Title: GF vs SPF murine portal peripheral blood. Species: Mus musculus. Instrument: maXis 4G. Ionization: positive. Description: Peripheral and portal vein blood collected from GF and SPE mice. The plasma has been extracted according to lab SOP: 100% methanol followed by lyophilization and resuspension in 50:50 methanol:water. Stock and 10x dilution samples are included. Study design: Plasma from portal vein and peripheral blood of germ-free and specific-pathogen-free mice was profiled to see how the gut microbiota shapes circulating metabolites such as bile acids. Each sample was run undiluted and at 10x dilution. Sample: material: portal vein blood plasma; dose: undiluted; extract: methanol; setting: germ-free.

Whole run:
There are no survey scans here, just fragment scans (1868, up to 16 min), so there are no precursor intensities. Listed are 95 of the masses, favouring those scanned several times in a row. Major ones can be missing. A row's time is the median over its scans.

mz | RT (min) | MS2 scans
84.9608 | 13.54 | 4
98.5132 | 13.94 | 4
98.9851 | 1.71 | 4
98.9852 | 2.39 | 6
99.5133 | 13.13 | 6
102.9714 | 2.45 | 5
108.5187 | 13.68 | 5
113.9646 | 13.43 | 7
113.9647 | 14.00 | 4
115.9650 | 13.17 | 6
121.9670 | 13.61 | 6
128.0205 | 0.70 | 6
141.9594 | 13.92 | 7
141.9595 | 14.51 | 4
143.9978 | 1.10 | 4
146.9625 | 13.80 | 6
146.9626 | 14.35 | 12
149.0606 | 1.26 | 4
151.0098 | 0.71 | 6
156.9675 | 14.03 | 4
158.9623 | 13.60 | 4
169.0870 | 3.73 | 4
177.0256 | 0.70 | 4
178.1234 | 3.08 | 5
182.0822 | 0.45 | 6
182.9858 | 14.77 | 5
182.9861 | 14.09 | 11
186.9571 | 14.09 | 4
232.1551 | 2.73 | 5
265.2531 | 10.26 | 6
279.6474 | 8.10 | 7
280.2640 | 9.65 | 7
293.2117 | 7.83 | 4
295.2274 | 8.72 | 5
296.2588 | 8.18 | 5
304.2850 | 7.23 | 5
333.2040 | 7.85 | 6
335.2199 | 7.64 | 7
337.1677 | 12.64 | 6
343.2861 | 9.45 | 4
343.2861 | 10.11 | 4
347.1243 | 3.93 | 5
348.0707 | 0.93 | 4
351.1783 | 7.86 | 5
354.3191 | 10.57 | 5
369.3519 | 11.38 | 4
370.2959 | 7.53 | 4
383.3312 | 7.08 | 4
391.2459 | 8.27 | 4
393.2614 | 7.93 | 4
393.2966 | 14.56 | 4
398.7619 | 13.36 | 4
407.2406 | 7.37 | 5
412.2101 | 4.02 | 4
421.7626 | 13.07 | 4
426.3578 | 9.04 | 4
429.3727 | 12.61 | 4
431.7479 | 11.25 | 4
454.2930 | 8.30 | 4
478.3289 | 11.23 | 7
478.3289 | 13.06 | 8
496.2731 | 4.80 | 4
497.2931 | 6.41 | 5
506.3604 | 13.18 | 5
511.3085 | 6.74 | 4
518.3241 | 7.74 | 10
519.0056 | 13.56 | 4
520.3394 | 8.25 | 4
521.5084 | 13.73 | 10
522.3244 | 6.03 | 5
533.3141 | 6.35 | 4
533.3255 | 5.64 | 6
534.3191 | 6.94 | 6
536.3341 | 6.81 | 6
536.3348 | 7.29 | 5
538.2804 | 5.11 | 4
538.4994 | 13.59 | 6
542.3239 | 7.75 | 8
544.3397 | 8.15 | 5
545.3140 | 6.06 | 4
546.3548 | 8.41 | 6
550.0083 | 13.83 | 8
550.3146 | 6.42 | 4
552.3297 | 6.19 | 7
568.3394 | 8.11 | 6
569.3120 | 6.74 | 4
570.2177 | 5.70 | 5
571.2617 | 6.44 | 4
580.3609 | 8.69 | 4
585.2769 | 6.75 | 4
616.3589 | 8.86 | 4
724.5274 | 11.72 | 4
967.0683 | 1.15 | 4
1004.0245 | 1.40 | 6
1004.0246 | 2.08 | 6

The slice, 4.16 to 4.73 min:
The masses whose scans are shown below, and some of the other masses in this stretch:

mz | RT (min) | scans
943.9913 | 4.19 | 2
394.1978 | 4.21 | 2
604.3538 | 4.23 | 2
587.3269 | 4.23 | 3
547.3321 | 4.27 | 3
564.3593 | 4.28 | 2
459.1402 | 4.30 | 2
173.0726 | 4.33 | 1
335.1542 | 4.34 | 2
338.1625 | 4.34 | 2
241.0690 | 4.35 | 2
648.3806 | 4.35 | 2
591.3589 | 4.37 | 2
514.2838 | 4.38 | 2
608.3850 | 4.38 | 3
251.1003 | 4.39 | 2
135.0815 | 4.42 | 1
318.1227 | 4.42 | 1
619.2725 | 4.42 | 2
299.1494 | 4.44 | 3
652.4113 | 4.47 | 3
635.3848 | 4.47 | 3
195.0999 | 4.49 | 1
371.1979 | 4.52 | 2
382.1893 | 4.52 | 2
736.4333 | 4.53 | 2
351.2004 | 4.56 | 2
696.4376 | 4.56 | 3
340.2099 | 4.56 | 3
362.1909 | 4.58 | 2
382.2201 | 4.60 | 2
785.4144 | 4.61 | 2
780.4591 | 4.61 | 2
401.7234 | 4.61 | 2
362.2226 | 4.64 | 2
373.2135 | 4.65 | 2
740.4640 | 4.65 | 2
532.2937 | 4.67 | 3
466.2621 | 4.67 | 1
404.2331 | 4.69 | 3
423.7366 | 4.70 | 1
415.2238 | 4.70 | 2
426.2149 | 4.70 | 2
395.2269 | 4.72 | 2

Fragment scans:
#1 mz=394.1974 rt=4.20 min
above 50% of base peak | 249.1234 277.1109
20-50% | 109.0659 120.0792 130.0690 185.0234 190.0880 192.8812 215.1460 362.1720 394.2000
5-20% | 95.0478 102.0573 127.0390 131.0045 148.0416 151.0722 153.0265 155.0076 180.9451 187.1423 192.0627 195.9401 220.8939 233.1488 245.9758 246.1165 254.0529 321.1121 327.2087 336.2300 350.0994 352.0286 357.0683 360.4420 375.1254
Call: Neutral losses: CH4O to 362.1720. Small ions: 127.0390 C6H7O3+. No formula scored well. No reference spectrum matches.

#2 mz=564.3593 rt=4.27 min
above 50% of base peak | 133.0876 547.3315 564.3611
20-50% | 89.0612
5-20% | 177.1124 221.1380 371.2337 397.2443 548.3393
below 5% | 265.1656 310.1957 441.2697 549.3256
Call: Ion formula C24H54NO13+; adduct and structure open. This scan alone may not settle the call.

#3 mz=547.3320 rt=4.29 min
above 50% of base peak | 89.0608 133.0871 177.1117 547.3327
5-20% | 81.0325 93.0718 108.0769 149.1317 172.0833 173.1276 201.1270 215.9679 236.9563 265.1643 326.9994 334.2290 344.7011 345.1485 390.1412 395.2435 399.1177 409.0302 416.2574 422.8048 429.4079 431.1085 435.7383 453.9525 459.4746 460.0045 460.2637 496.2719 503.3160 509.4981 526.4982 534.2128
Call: Likely dodecaethylene glycol, OCCOCCOCCOCCOCCOCCOCCOCCOCCOCCOCCOCCO (C24H50O13, [M+H]+).

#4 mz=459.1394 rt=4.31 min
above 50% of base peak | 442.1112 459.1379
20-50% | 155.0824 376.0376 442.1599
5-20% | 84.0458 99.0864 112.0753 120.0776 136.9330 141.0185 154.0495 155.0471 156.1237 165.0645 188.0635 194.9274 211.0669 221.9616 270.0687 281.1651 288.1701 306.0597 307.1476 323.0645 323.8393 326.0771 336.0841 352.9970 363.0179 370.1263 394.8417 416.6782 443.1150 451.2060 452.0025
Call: Small ions: 155.0824 C7H11N2O2+, 141.0185 C6H5O4+. No formula scored well. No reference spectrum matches.

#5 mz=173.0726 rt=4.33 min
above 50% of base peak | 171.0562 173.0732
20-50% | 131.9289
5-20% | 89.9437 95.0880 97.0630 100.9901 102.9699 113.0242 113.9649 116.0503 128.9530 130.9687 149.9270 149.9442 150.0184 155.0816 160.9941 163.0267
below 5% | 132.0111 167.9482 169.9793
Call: Small ions: 116.0503 C8H6N+. No formula scored well. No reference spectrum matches.

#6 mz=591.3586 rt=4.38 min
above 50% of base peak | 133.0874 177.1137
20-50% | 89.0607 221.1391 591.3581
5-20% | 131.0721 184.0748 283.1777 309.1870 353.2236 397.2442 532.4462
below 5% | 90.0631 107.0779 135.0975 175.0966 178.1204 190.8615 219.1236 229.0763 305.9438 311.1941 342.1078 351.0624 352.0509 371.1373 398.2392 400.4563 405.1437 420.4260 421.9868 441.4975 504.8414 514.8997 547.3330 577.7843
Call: Likely HO-PEG13-OH, OCCOCCOCCOCCOCCOCCOCCOCCOCCOCCOCCOCCOCCO (C26H54O14, [M+H]+). This scan alone may not settle the call. Confidence 0.79.
Ranked candidates for C26H54O14 [M+H]+: HO-PEG13-OH, OCCOCCOCCOCCOCCOCCOCCOCCOCCOCCOCCOCCOCCO 0.79; something else 0.21
Peaks: 591.3581 C26H55O14+ precursor; 397.2442 C18H37O9+ from *CCOCCOCCOCCOCCOCCOCCOCCOCCO; 309.1870 C21H25O2+; 221.1391 C10H21O5+ from *CCOCCOCCOCCOCCO; 177.1137 C8H17O4+ from *CCOCCOCCOCCO; 133.0874 C6H13O3+ from *CCOCCOCCO; 89.0607 C4H9O2+ from *CCOCCO

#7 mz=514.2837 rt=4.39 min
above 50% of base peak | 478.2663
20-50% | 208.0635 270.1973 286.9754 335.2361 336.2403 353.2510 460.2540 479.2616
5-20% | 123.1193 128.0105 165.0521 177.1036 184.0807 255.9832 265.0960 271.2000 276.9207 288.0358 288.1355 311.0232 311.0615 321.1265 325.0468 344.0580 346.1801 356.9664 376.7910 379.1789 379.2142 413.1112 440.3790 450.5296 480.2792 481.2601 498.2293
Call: Tentative composition C26H44NO7S+. This scan alone may not settle the call.

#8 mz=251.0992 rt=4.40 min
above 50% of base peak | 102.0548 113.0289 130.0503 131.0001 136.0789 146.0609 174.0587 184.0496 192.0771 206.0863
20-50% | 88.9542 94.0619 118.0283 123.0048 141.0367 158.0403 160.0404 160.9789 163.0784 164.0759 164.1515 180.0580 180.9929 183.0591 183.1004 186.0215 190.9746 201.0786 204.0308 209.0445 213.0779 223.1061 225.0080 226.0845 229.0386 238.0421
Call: Neutral losses: CO to 223.1061. Small ions: 130.0503 C5H8NO3+. No formula scored well. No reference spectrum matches.

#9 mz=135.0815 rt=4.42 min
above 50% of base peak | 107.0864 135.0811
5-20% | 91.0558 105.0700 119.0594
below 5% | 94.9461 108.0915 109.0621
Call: Neutral losses: CO to 107.0864. Small ions: 107.0864 C8H11+, 105.0700 C8H9+. No formula scored well. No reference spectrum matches.

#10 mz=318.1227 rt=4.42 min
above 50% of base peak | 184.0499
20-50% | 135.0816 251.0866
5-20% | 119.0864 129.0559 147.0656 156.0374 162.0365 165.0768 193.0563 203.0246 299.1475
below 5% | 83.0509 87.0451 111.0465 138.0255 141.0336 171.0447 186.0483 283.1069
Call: Small ions: 165.0768 C6H13O5+, 147.0656 C6H11O4+, 119.0864 C9H11+. No formula scored well. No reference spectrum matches.

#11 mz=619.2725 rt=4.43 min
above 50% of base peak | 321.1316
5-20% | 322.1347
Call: Tentative composition C30H44NaO12+. This scan alone may not settle the call. Confidence 0.89.
Peaks: 321.1316 C15H22NaO6+

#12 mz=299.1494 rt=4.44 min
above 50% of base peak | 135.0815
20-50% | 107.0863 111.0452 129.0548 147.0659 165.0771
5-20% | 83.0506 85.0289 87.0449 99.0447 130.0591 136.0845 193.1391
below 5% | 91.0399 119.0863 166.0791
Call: C15H23O6+; most likely C15H22O6 as [M+H]+. No structure assigned. Confidence 0.97.
Ranked candidates for C15H22O6 [M+H]+: Cc1ccc(C2OCC(O)C(C(O)C(O)CO)O2)cc1C 0.17; Cc1ccc(C2OC(CO)C(O)C(C(O)CO)O2)cc1C 0.08; Cc1ccc(C2OCC(O)C(C(O)C(O)CO)O2)c(C)c1 0.06; something else 0.69
Peaks: 165.0771 C6H13O5+; 147.0659 C6H11O4+; 135.0815 C9H11O+; 129.0548 C6H9O3+; 119.0863 C9H11+; 111.0452 C6H7O2+; 107.0863 C8H11+; 99.0447 C5H7O2+; 87.0449 C4H7O2+; 85.0289 C4H5O2+

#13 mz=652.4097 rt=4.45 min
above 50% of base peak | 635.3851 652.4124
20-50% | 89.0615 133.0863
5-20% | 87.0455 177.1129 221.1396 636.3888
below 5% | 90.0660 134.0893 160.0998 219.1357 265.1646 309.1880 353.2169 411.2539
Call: Ion formula C28H62NO15+; adduct and structure open. This scan alone may not settle the call.

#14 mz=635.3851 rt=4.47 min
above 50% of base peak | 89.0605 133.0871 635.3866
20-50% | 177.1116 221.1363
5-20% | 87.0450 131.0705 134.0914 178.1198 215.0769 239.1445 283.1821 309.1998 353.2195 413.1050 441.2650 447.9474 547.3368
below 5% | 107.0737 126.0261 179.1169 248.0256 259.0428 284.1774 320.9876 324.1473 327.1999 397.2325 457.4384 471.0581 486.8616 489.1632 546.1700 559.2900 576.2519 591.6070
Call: [M+H]+ of C28H58O15; best candidate, uncertain: HO-PEG14-OH, OCCOCCOCCOCCOCCOCCOCCOCCOCCOCCOCCOCCOCCOCCO. Confidence 0.65.
Ranked candidates for C28H58O15 [M+H]+: HO-PEG14-OH, OCCOCCOCCOCCOCCOCCOCCOCCOCCOCCOCCOCCOCCOCCO 0.65; something else 0.35
Peaks: 635.3866 C28H59O15+ precursor; 353.2195 C16H33O8+; 239.1445 C17H19O+; 215.0769 C6H15O8+; 133.0871 C6H13O3+; 131.0705 C6H11O3+; 89.0605 C4H9O2+; 87.0450 C4H7O2+

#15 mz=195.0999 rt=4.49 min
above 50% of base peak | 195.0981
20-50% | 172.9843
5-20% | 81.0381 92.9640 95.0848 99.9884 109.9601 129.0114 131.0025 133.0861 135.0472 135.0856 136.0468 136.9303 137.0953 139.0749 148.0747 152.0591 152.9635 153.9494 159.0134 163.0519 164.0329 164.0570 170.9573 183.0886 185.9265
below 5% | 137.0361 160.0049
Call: Small ions: 164.0570 C6H6N5O+, 133.0861 C6H13O3+. No formula scored well. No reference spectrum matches.

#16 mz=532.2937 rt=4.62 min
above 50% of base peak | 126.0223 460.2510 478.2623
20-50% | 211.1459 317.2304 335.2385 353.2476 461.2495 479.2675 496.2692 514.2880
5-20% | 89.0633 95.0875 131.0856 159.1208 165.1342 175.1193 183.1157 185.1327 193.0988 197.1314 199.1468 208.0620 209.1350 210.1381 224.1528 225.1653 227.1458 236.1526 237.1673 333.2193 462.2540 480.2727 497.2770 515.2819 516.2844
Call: C26H46NO8S+; most likely C26H45NO8S as [M+H]+. No structure assigned. Confidence 0.96. Class: Steroids and steroid derivatives.
Peaks: 460.2510 C23H40O7S+•; 335.2385 C24H31O+; 317.2304 C21H33S+; 237.1673 C15H25S+; 225.1653 C17H21+; 208.0620 C10H10NO4+; 185.1327 C14H17+; 159.1208 C9H19S+; 131.0856 C10H11+; 126.0223 C2H8NO3S+

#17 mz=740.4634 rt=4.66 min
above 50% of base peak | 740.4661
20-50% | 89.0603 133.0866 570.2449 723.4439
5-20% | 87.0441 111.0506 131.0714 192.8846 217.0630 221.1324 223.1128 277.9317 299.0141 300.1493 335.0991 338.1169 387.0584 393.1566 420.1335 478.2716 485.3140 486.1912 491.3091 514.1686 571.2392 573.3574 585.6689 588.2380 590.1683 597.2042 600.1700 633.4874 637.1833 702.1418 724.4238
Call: Tentative composition C32H70NO17+. This scan alone may not settle the call.

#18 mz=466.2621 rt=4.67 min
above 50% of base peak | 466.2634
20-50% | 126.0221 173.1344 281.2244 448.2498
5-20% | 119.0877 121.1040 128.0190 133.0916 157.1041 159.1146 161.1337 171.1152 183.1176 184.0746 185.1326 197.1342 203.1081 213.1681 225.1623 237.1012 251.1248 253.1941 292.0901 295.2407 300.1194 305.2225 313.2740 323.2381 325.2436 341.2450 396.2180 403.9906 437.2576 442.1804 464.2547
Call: Tentative composition C25H40NO5S+.

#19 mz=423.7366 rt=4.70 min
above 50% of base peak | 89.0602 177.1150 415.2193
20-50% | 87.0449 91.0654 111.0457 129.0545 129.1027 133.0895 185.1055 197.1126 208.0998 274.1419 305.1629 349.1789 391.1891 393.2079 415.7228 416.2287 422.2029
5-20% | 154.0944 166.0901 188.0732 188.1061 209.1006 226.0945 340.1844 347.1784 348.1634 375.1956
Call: Small ions: 129.1027 C6H13N2O+, 89.0602 C4H9O2+, 87.0449 C4H7O2+. No formula scored well. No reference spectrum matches.

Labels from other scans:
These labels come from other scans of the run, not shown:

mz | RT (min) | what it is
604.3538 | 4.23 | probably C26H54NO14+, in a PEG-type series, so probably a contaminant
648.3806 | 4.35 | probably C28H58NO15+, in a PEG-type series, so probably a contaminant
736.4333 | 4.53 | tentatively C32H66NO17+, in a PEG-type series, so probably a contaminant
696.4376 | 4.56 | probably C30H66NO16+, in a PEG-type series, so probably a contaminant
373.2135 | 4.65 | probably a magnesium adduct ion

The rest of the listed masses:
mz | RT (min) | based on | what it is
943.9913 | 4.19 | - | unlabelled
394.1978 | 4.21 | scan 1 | unlabelled
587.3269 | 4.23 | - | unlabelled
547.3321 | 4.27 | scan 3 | likely dodecaethylene glycol, C24H50O13 [M+H]+, usually a lab contaminant
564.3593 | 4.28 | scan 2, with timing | probably [M+NH4]+ of the molecule that gives 547.3321 (likely dodecaethylene glycol), usually a lab contaminant
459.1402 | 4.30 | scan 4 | unlabelled
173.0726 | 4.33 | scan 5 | unlabelled
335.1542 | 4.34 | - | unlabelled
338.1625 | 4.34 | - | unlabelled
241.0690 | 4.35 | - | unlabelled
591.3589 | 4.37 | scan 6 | likely HO-PEG13-OH, C26H54O14 [M+H]+, usually a lab contaminant
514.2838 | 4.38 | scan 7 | tentatively C26H44NO7S+
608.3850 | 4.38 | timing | probably [M+NH4]+ of the molecule that gives 591.3589 (likely HO-PEG13-OH), usually a lab contaminant
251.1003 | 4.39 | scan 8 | unlabelled
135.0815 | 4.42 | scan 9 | unlabelled
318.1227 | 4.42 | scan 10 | unlabelled
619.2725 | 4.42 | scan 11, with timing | probably [2M+Na]+ of the molecule that gives 299.1494 (C15H22O6)
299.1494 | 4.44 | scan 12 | probably C15H22O6 [M+H]+
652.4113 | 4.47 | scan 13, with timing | probably [M+NH4]+ of the molecule that gives 635.3848 (tentatively HO-PEG14-OH), usually a lab contaminant
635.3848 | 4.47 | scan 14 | tentatively HO-PEG14-OH, C28H58O15 [M+H]+, usually a lab contaminant
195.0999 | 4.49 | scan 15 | unlabelled
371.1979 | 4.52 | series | probably an ethoxylated polymer, in a series with steps of C2H4O
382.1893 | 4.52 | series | probably an ethoxylated polymer, in a series with steps of C2H4O
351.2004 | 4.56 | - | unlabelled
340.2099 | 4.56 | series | probably an ethoxylated polymer, in a series with steps of C2H4O
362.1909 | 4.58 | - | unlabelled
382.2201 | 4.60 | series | probably an ethoxylated polymer, in a series with steps of C2H4O
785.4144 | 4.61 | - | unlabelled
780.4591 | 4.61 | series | probably an ethoxylated polymer, in a series with steps of C2H4O
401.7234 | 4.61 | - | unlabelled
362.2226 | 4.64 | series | probably an ethoxylated polymer, in a series with steps of C2H4O
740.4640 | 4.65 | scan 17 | tentatively C32H70NO17+, in a PEG-type series, so probably a contaminant
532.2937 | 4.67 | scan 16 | probably C26H45NO8S [M+H]+
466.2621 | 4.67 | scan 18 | tentatively C25H40NO5S+
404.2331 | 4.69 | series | probably an ethoxylated polymer, in a series with steps of C2H4O
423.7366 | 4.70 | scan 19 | unlabelled
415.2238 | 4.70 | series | probably an ethoxylated polymer, in a series with steps of C2H4O
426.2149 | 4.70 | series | probably an ethoxylated polymer, in a series with steps of C2H4O
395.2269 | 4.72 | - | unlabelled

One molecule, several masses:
- At 4.27 min, 2 masses probably come from one molecule, likely dodecaethylene glycol (C24H50O13), usually a lab contaminant: 547.3321 [M+H]+ and 564.3593 [M+NH4]+.
- At 4.37 min, 2 masses probably come from one molecule, likely HO-PEG13-OH (C26H54O14), usually a lab contaminant: 591.3589 [M+H]+ and 608.3850 [M+NH4]+.
- At 4.44 min, 2 masses probably come from one molecule, C15H22O6: 299.1494 [M+H]+ and 619.2725 [2M+Na]+.
- At 4.47 min, 2 masses probably come from one molecule, tentatively HO-PEG14-OH (C28H58O15), usually a lab contaminant: 635.3848 [M+H]+ and 652.4113 [M+NH4]+.